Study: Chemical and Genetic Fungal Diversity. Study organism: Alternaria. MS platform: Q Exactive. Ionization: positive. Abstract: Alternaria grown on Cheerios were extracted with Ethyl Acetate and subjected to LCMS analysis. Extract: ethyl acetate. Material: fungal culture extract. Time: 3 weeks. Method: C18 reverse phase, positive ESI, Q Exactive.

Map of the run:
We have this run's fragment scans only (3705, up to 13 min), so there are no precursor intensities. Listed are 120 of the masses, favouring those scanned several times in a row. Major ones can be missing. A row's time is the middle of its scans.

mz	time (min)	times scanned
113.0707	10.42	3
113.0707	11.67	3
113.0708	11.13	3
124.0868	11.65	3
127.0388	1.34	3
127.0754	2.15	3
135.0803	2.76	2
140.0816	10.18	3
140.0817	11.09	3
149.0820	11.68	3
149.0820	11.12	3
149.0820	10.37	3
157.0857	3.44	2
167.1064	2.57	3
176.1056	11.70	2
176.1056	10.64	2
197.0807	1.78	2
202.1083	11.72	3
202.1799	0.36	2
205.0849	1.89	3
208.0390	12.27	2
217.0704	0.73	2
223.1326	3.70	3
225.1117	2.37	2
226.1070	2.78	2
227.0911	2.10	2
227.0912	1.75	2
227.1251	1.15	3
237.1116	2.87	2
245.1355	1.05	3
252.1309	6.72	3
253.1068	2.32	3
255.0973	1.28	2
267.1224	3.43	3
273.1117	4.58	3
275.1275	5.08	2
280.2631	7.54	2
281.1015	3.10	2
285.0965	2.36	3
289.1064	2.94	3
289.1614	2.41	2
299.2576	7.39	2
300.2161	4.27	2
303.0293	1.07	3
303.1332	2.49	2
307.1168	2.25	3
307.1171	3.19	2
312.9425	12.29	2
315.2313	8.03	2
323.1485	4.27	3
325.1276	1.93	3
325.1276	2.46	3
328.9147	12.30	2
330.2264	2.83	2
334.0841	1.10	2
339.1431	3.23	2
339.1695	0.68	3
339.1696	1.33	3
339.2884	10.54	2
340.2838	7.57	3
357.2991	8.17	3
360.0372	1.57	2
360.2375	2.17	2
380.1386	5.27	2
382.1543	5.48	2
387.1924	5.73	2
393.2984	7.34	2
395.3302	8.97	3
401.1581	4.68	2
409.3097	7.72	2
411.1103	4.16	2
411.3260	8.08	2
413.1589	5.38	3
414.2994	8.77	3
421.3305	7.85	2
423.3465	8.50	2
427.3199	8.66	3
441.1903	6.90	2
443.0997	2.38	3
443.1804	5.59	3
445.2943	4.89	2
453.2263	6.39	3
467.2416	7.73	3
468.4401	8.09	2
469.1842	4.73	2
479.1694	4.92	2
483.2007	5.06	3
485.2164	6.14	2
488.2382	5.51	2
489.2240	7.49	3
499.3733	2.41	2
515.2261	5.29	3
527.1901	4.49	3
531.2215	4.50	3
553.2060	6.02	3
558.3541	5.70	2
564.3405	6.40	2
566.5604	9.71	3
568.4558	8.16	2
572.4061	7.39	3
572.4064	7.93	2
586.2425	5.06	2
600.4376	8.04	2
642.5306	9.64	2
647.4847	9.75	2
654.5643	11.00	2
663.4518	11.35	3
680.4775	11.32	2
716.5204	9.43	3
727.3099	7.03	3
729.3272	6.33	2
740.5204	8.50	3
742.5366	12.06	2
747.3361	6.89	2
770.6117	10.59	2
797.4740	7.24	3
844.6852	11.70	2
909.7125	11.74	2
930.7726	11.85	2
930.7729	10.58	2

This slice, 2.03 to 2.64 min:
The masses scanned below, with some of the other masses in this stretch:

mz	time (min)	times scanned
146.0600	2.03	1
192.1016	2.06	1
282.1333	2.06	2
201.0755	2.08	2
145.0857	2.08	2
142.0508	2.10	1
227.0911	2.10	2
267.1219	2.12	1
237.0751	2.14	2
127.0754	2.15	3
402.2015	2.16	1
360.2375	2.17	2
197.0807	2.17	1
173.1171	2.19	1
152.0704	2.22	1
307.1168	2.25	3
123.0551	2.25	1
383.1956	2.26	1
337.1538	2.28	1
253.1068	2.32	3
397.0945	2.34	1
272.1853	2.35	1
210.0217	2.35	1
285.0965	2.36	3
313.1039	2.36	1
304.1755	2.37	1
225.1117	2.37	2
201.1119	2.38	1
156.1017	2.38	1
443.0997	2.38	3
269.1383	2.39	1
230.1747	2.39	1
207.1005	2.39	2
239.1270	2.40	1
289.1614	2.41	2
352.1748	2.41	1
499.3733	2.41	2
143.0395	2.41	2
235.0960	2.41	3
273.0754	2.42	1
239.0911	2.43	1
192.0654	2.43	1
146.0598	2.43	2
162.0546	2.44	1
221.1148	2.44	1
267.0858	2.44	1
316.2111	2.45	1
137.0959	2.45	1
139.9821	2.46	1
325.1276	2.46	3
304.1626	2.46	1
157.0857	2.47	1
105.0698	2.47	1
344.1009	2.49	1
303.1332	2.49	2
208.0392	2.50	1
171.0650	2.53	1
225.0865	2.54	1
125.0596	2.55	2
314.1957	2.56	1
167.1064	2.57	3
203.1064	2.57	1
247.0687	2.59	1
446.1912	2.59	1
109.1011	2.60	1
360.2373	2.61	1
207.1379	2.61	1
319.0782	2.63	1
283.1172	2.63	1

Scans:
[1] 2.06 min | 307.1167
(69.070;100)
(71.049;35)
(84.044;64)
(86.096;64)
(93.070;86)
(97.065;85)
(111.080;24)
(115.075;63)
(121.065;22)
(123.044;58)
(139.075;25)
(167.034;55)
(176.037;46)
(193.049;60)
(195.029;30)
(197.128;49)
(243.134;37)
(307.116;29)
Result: Small ions: 139.075 C8H11O2+, 123.044 C7H7O2+, 121.065 C8H9O+, 115.075 C6H11O2+, 111.080 C7H11O+, 97.065 C6H9O+, 93.070 C7H9+, 86.096 C5H12N+, 84.044 C4H6NO+, 71.049 C4H7O+, 69.070 C5H9+. Often a marker: 86.096 (leucine or isoleucine immonium), 84.044 (glutamate or glutamine fragment); isomers are possible.

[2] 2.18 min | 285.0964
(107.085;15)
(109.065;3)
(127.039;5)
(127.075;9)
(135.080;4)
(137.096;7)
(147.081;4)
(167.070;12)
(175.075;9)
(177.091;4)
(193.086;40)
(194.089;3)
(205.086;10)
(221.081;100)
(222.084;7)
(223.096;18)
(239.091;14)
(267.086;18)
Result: Likely formula C13H16O7 ([M+H]+, ion C13H17O7+). Confidence 0.96.
Peak assignments:
107.085 C8H11+
127.039 C6H7O3+
127.075 C7H11O2+
135.080 C9H11O+
137.096 C9H13O+
147.081 C10H11O+
167.070 C9H11O3+
175.075 C11H11O2+
193.086 C11H13O3+
205.086 C12H13O3+
221.081 C12H13O4+
223.096 C12H15O4+
239.091 C12H15O5+
267.086 C13H15O6+

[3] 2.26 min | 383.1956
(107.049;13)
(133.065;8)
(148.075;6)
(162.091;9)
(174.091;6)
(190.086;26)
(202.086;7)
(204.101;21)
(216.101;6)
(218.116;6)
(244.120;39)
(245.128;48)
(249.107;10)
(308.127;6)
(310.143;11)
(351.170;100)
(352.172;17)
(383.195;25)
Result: Likely formula C22H26N2O4 ([M+H]+, ion C22H27N2O4+). Confidence 0.98.
Peak assignments:
107.049 C7H7O+
133.065 C9H9O+
148.075 C9H10NO+
162.091 C10H12NO+
174.091 C11H12NO+
190.086 C11H12NO2+
202.086 C12H12NO2+
204.101 C12H14NO2+
216.101 C13H14NO2+
218.116 C13H16NO2+
244.120 C14H16N2O2+•
245.128 C14H17N2O2+
308.127 C19H18NO3+
310.143 C19H20NO3+
351.170 C21H23N2O3+
383.195 precursor

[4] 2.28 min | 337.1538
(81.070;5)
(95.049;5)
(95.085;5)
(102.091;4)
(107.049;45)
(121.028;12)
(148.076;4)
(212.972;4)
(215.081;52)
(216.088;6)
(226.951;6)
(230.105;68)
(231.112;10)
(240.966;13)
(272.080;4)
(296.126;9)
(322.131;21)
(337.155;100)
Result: Likely formula C20H20N2O3 ([M+H]+, ion C20H21N2O3+). Confidence 0.80.
Peak assignments:
81.070 C6H9+
95.049 C6H7O+
95.085 C7H11+
102.091 C5H12NO+
107.049 C7H7O+
121.028 C7H5O2+
148.076 C9H10NO+
215.081 C12H11N2O2+
230.105 C13H14N2O2+•
231.112 C13H15N2O2+
322.131 C19H18N2O3+•
337.155 precursor

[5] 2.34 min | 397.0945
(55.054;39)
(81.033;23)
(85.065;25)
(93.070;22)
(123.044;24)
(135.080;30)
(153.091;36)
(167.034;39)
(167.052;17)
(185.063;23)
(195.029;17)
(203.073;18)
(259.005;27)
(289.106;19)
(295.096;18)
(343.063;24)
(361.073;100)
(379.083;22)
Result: Likely formula C18H20O8S ([M+H]+, ion C18H21O8S+). Confidence 0.97.
Peak assignments:
55.054 C4H7+
81.033 C5H5O+
85.065 C5H9O+
93.070 C7H9+
123.044 C7H7O2+
135.080 C9H11O+
153.091 C9H13O2+
167.034 C8H7O4+
167.052 C9H11OS+
185.063 C9H13O2S+
195.029 C9H7O5+
203.073 C9H15O3S+
295.096 C18H15O4+
343.063 C18H15O5S+
361.073 C18H17O6S+
379.083 C18H19O7S+

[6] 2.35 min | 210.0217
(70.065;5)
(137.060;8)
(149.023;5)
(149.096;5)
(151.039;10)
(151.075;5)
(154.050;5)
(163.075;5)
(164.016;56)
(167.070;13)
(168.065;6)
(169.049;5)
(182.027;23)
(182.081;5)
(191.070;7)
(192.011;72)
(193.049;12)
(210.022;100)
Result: Likely formula C9H7NO3S ([M+H]+, ion C9H8NO3S+). Confidence 0.79.
Peak assignments:
149.023 C8H5O3+
151.039 C8H7O3+
164.016 C8H6NOS+
182.027 C8H8NO2S+
192.011 C9H6NO2S+
210.022 precursor

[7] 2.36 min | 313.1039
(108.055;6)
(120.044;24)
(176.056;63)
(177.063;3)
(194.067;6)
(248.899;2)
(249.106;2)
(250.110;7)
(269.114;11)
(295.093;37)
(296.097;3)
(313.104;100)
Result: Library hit: Pteroic acid; C14H12N6O3; [M+H]+; Nc1nc(=O)c2nc(CNc3ccc(C(=O)O)cc3)cnc2[nH]1. Compound class: Pteridines and derivatives.
Peak assignments:
108.055 C5H6N3+
120.044 C7H6NO+
176.056 C7H6N5O+ (piece *Cc1cnc2[nH]c(N)nc(=O)c2n1)
194.067 C7H8N5O2+
269.114 C13H13N6O+
295.093 C14H11N6O2+
313.104 precursor

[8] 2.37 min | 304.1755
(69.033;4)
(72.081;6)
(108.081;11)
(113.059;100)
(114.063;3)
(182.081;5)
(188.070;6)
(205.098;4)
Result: Tentatively C=C(C)C(=O)OCCOCCOCCOC(=O)C(=C)C or a related isomer (C14H22O6, [M+NH4]+). Confidence 0.52.
Peak assignments:
113.059 C6H9O2+
188.070 C11H10NO2+
Structure candidates for C14H22O6 [M+NH4]+, most likely first:
C=C(C)C(=O)OCCOCCOCCOC(=O)C(=C)C (0.40)
other (0.60)

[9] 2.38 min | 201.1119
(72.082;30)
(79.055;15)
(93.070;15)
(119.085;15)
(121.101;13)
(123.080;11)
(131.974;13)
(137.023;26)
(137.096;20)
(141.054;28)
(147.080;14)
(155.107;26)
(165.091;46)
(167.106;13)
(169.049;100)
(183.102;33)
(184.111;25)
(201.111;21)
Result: Likely formula C10H16O4 ([M+H]+, ion C10H17O4+). Confidence 0.92.
Peak assignments:
79.055 C6H7+
93.070 C7H9+
119.085 C9H11+
121.101 C9H13+
123.080 C8H11O+
137.096 C9H13O+
141.054 C7H9O3+
147.080 C10H11O+
155.107 C9H15O2+
165.091 C10H13O2+
183.102 C10H15O3+
201.111 precursor

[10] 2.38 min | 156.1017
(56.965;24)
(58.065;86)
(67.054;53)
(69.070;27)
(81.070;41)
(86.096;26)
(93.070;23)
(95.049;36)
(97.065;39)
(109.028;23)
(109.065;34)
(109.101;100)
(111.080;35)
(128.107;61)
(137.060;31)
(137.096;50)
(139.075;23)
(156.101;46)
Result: The ion is C8H14NO2+. Confidence 1.00.
Peak assignments:
67.054 C5H7+
69.070 C5H9+
81.070 C6H9+
93.070 C7H9+
95.049 C6H7O+
97.065 C6H9O+
109.065 C7H9O+
111.080 C7H11O+
139.075 C8H11O2+
156.101 precursor

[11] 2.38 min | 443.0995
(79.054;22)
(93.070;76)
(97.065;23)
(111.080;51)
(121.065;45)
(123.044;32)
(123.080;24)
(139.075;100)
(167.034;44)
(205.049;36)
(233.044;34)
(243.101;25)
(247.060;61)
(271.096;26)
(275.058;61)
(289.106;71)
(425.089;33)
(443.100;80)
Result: Likely metal adduct ion. Confidence 0.52.

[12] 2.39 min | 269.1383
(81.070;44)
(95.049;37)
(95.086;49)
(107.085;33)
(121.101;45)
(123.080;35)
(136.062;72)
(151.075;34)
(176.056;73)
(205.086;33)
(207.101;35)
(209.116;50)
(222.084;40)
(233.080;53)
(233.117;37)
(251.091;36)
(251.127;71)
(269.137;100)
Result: Ion formula probably C14H21O5+. Confidence 0.58.
Peak assignments:
81.070 C6H9+
95.049 C6H7O+
95.086 C7H11+
107.085 C8H11+
121.101 C9H13+
123.080 C8H11O+
151.075 C9H11O2+
205.086 C12H13O3+
207.101 C12H15O3+
209.116 C12H17O3+
233.117 C14H17O3+
251.127 C14H19O4+
269.137 precursor

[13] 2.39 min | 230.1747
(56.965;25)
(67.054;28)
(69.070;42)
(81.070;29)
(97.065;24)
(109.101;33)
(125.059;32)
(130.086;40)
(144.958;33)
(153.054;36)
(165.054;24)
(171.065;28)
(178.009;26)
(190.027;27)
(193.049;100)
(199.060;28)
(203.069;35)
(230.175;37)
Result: Ion formula probably C12H24NO3+.

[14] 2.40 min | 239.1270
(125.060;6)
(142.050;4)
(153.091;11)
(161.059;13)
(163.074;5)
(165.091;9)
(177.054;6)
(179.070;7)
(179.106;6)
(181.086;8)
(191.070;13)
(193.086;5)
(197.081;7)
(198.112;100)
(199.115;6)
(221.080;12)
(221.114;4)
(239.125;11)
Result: Likely formula C13H18O4 ([M+H]+, ion C13H19O4+). Some main peaks are unassigned, so the spectrum may be mixed.

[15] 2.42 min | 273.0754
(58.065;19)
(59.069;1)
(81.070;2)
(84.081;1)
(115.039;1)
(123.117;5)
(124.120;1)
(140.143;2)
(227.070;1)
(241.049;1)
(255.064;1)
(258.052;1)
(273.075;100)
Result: Ion formula probably C15H13O5+.

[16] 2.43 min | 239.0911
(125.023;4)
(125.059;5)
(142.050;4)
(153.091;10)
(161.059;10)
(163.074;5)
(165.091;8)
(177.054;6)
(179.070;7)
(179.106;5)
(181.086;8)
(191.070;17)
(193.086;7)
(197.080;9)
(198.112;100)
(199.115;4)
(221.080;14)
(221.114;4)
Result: Likely formula C12H14O5 ([M+H]+, ion C12H15O5+). Some main peaks are unassigned, so the spectrum may be mixed.

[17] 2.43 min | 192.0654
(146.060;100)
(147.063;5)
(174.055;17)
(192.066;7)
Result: Likely (2-oxo-2,3-dihydro-1H-indol-3-yl)acetic acid, O=C(O)CC1C(O)=Nc2ccccc21 (C10H9NO3, [M+H]+). Confidence 0.78.
Peak assignments:
146.060 C9H8NO+
174.055 C10H8NO2+
192.066 precursor
Structure candidates for C10H9NO3 [M+H]+, most likely first:
(2-oxo-2,3-dihydro-1H-indol-3-yl)acetic acid, O=C(O)CC1C(O)=Nc2ccccc21 (0.78)
4-hydroxy-1,2-dihydroquinoline-2-carboxylic acid, O=C(O)C1C=C(O)c2ccccc2N1 (0.03)
other (0.19)

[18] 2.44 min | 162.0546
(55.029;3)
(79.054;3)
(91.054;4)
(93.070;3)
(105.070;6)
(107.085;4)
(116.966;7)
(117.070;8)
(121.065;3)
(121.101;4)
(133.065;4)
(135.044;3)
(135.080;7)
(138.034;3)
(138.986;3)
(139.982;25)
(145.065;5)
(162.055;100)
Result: Ion formula probably C9H8NO2+. A better scan would help confirm this.

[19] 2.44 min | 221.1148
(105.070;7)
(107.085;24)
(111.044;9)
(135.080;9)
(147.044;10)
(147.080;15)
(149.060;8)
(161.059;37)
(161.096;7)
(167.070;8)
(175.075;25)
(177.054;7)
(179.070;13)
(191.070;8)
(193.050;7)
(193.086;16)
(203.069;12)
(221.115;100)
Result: Ion formula probably C11H18NaO3+. The call may need more than this one scan.

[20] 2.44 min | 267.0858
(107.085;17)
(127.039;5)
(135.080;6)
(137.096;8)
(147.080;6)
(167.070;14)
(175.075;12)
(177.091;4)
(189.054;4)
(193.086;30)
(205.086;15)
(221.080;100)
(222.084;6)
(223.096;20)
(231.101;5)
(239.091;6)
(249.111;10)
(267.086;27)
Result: The ion is C13H15O6+. Confidence 1.00.
Peak assignments:
107.085 C8H11+
127.039 C6H7O3+
135.080 C9H11O+
137.096 C9H13O+
147.080 C10H11O+
167.070 C9H11O3+
175.075 C11H11O2+
177.091 C11H13O2+
189.054 C11H9O3+
193.086 C11H13O3+
205.086 C12H13O3+
221.080 C12H13O4+
223.096 C12H15O4+
239.091 C12H15O5+
267.086 precursor

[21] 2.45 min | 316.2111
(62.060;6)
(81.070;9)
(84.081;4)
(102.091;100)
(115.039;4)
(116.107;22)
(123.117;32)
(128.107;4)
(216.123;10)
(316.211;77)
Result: Tentatively COC(=O)CCC(=O)OCCN1C(C)(C)CC(O)CC1(C)C or a related isomer (C16H29NO5, [M+H]+). Confidence 0.52. Likely class: Fatty Acyls.
Peak assignments:
62.060 C2H8NO+
81.070 C6H9+
84.081 C5H10N+
102.091 C5H12NO+
115.039 C5H7O3+
116.107 C6H14NO+
123.117 C9H15+
216.123 C10H18NO4+
316.211 precursor
Structure candidates for C16H29NO5 [M+H]+, most likely first:
COC(=O)CCC(=O)OCCN1C(C)(C)CC(O)CC1(C)C (0.21)
C=C(CC(=O)OC)OOCCN1C(C)(C)CC(O)CC1(C)C (0.06)
COC(=O)CCC(=O)OCCN1C(C)(C)CCC(O)C1(C)C (0.05)
COC(=O)CCC(=O)OC1CC(C)(C)N(CCO)C(C)(C)C1 (in silico) (0.03)
other (0.65)

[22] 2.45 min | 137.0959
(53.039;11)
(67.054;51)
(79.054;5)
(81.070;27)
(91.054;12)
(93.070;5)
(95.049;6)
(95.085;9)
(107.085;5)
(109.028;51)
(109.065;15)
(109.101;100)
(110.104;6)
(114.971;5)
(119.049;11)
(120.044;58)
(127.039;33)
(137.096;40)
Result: The ion is C9H13O+. A better scan would help confirm this. Confidence 0.94.
Peak assignments:
53.039 C4H5+
67.054 C5H7+
79.054 C6H7+
81.070 C6H9+
91.054 C7H7+
93.070 C7H9+
95.049 C6H7O+
95.085 C7H11+
107.085 C8H11+
109.065 C7H9O+
109.101 C8H13+
137.096 precursor

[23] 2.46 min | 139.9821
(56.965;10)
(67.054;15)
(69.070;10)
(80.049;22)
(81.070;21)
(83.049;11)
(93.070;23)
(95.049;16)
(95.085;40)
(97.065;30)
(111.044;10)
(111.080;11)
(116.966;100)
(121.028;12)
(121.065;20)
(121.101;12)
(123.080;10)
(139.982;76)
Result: Unknown.

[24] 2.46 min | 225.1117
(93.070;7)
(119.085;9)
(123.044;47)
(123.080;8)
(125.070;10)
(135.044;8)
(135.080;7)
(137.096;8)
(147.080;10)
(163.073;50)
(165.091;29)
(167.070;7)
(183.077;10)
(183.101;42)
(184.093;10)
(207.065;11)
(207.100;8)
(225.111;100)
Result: Likely formula C12H16O4 ([M+H]+, ion C12H17O4+). Confidence 0.84.
Peak assignments:
93.070 C7H9+
119.085 C9H11+
123.044 C7H7O2+
123.080 C8H11O+
135.044 C8H7O2+
135.080 C9H11O+
137.096 C9H13O+
147.080 C10H11O+
165.091 C10H13O2+
167.070 C9H11O3+
183.101 C10H15O3+
225.111 precursor

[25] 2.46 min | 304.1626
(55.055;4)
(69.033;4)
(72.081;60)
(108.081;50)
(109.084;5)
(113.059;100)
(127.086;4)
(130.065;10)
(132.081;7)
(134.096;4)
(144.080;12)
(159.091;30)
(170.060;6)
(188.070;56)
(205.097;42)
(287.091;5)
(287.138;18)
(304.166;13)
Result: Small ions: 132.081 C9H10N+, 113.059 C6H9O2+, 108.081 C7H10N+, 72.081 C4H10N+. Formula candidates: C14H23N3NaO3+, score 0.23.

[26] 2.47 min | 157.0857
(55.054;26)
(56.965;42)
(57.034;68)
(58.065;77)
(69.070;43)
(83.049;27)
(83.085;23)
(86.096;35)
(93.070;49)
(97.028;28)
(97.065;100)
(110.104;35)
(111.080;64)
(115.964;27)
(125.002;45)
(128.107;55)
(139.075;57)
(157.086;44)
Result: Neutral losses: H2O to 139.075, CH2O2 to 111.080, C2H4O2 to 97.065, CH2O2 + H2O to 93.070. Small ions: 139.075 C8H11O2+, 111.080 C7H11O+, 97.065 C6H9O+, 97.028 C5H5O2+, 93.070 C7H9+, 83.085 C6H11+, 83.049 C5H7O+, 69.070 C5H9+, 57.034 C3H5O+, 55.054 C4H7+.

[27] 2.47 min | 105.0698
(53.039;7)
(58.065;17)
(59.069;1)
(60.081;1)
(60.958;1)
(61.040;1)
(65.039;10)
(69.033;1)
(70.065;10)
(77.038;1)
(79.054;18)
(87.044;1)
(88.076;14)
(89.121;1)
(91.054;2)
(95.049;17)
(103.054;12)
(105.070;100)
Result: Small ions: 103.054 C8H7+, 91.054 C7H7+, 79.054 C6H7+, 77.038 C6H5+, 65.039 C5H5+, 53.039 C4H5+.

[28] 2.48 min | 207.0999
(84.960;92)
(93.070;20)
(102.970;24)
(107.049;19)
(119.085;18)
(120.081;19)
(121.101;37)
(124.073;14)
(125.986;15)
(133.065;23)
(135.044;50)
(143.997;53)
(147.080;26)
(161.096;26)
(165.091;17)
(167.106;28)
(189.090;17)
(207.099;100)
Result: Comes out with scan 24, and the two masses fit one molecule, C12H16O4, as [M+H]+ there and [M+H-H2O]+ here. Going by this scan only: Neutral losses: H2O to 189.090, CH2O2 to 161.096. Small ions: 121.101 C9H13+, 119.085 C9H11+, 107.049 C7H7O+, 93.070 C7H9+.

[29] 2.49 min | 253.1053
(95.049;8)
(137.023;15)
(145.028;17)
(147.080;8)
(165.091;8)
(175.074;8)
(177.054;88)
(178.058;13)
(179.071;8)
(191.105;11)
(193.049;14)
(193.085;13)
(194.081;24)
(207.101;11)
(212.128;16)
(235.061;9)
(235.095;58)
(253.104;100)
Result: Ion formula probably C11H18NaO5+. Another ion of the same compound would help confirm this.

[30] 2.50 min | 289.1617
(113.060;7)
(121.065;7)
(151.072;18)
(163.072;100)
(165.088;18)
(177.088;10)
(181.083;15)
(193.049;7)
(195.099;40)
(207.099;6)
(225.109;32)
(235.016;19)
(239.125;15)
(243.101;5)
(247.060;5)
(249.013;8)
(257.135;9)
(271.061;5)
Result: Likely formula C10H20N6O4 ([M+H]+, ion C10H21N6O4+).

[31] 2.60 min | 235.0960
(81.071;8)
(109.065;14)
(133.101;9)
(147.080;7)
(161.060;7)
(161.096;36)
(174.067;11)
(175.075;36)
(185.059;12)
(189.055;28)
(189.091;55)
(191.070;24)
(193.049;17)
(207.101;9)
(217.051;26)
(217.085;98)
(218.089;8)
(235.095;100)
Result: Likely formula C13H14O4 ([M+H]+, ion C13H15O4+). Confidence 0.80.
Peak assignments:
81.071 C6H9+
109.065 C7H9O+
133.101 C10H13+
147.080 C10H11O+
161.060 C10H9O2+
161.096 C11H13O+
174.067 C11H10O2+•
175.075 C11H11O2+
185.059 C12H9O2+
189.055 C11H9O3+
189.091 C12H13O2+
191.070 C11H11O3+
193.049 C10H9O4+
207.101 C12H15O3+
217.085 C13H13O3+
235.095 precursor

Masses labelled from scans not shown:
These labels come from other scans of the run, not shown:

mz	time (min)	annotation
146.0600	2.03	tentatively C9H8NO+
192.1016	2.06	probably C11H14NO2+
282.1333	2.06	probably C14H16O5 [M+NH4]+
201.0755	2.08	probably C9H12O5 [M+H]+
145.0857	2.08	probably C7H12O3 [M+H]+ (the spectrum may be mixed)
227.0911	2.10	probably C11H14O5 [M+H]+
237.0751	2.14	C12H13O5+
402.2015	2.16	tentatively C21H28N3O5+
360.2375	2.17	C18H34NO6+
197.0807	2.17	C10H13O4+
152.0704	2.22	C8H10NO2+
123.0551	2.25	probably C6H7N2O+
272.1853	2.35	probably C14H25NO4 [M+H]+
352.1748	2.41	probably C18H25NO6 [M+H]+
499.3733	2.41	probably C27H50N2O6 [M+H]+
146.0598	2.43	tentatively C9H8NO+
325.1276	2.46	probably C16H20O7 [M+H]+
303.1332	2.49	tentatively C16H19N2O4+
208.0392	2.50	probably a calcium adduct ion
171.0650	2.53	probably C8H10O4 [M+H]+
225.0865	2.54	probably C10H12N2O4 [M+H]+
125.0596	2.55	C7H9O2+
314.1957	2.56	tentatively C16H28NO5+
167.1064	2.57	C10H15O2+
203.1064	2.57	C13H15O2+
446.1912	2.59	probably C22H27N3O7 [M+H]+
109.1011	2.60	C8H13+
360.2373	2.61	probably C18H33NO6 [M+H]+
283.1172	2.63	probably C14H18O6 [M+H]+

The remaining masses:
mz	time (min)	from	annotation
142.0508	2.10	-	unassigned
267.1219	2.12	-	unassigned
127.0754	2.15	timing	probably [M+H-H2O]+ of the molecule that gives 145.0857 (C7H12O3)
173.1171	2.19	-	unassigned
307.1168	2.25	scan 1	unassigned
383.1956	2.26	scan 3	probably C22H26N2O4 [M+H]+
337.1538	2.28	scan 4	probably C20H20N2O3 [M+H]+
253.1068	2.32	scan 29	tentatively C11H18NaO5+
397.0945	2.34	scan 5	probably C18H20O8S [M+H]+
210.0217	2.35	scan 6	probably C9H7NO3S [M+H]+
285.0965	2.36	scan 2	probably C13H16O7 [M+H]+
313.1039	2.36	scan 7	putatively Pteroic acid, C14H12N6O3 [M+H]+
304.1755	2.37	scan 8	tentatively C=C(C)C(=O)OCCOCCOCCOC(=O)C(=C)C or an isomer, C14H22O6 [M+NH4]+, usually a lab contaminant
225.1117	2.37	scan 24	probably C12H16O4 [M+H]+
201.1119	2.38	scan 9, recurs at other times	probably C10H16O4 [M+H]+ (perhaps background, or a peak's tail)
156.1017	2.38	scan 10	C8H14NO2+
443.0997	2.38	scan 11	probably a metal adduct ion
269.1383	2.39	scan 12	tentatively C14H21O5+
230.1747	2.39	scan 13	tentatively C12H24NO3+
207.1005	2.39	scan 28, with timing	probably [M+H-H2O]+ of the molecule that gives 225.1117 (C12H16O4)
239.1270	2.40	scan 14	probably C13H18O4 [M+H]+ (the spectrum may be mixed)
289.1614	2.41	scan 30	probably C10H20N6O4 [M+H]+
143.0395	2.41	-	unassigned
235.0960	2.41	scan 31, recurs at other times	probably C13H14O4 [M+H]+ (perhaps background, or a peak's tail)
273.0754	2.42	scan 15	tentatively C15H13O5+
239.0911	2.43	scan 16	probably C12H14O5 [M+H]+ (the spectrum may be mixed)
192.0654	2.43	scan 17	likely (2-oxo-2,3-dihydro-1H-indol-3-yl)acetic acid, C10H9NO3 [M+H]+
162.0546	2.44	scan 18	tentatively C9H8NO2+
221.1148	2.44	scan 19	tentatively C11H18NaO3+
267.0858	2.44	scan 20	C13H15O6+
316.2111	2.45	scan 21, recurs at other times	tentatively COC(=O)CCC(=O)OCCN1C(C)(C)CC(O)CC1(C)C or an isomer, C16H29NO5 [M+H]+, usually a lab contaminant (perhaps background, or a peak's tail)
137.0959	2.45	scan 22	probably C9H13O+
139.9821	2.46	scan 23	unassigned
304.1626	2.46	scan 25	unassigned
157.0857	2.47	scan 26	unassigned
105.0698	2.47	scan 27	unassigned
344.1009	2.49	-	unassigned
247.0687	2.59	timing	probably [M+Na]+ of the molecule that gives 225.0865 (C10H12N2O4)
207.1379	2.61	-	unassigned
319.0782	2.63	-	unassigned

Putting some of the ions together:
- At 2.08 min, 2 masses probably come from one molecule, C7H12O3: 145.0857 [M+H]+ and 127.0754 [M+H-H2O]+.
- At 2.37 min, 2 masses probably come from one molecule, C12H16O4: 225.1117 [M+H]+ and 207.1005 [M+H-H2O]+.
- At 2.54 min, 2 masses probably come from one molecule, C10H12N2O4: 225.0865 [M+H]+ and 247.0687 [M+Na]+.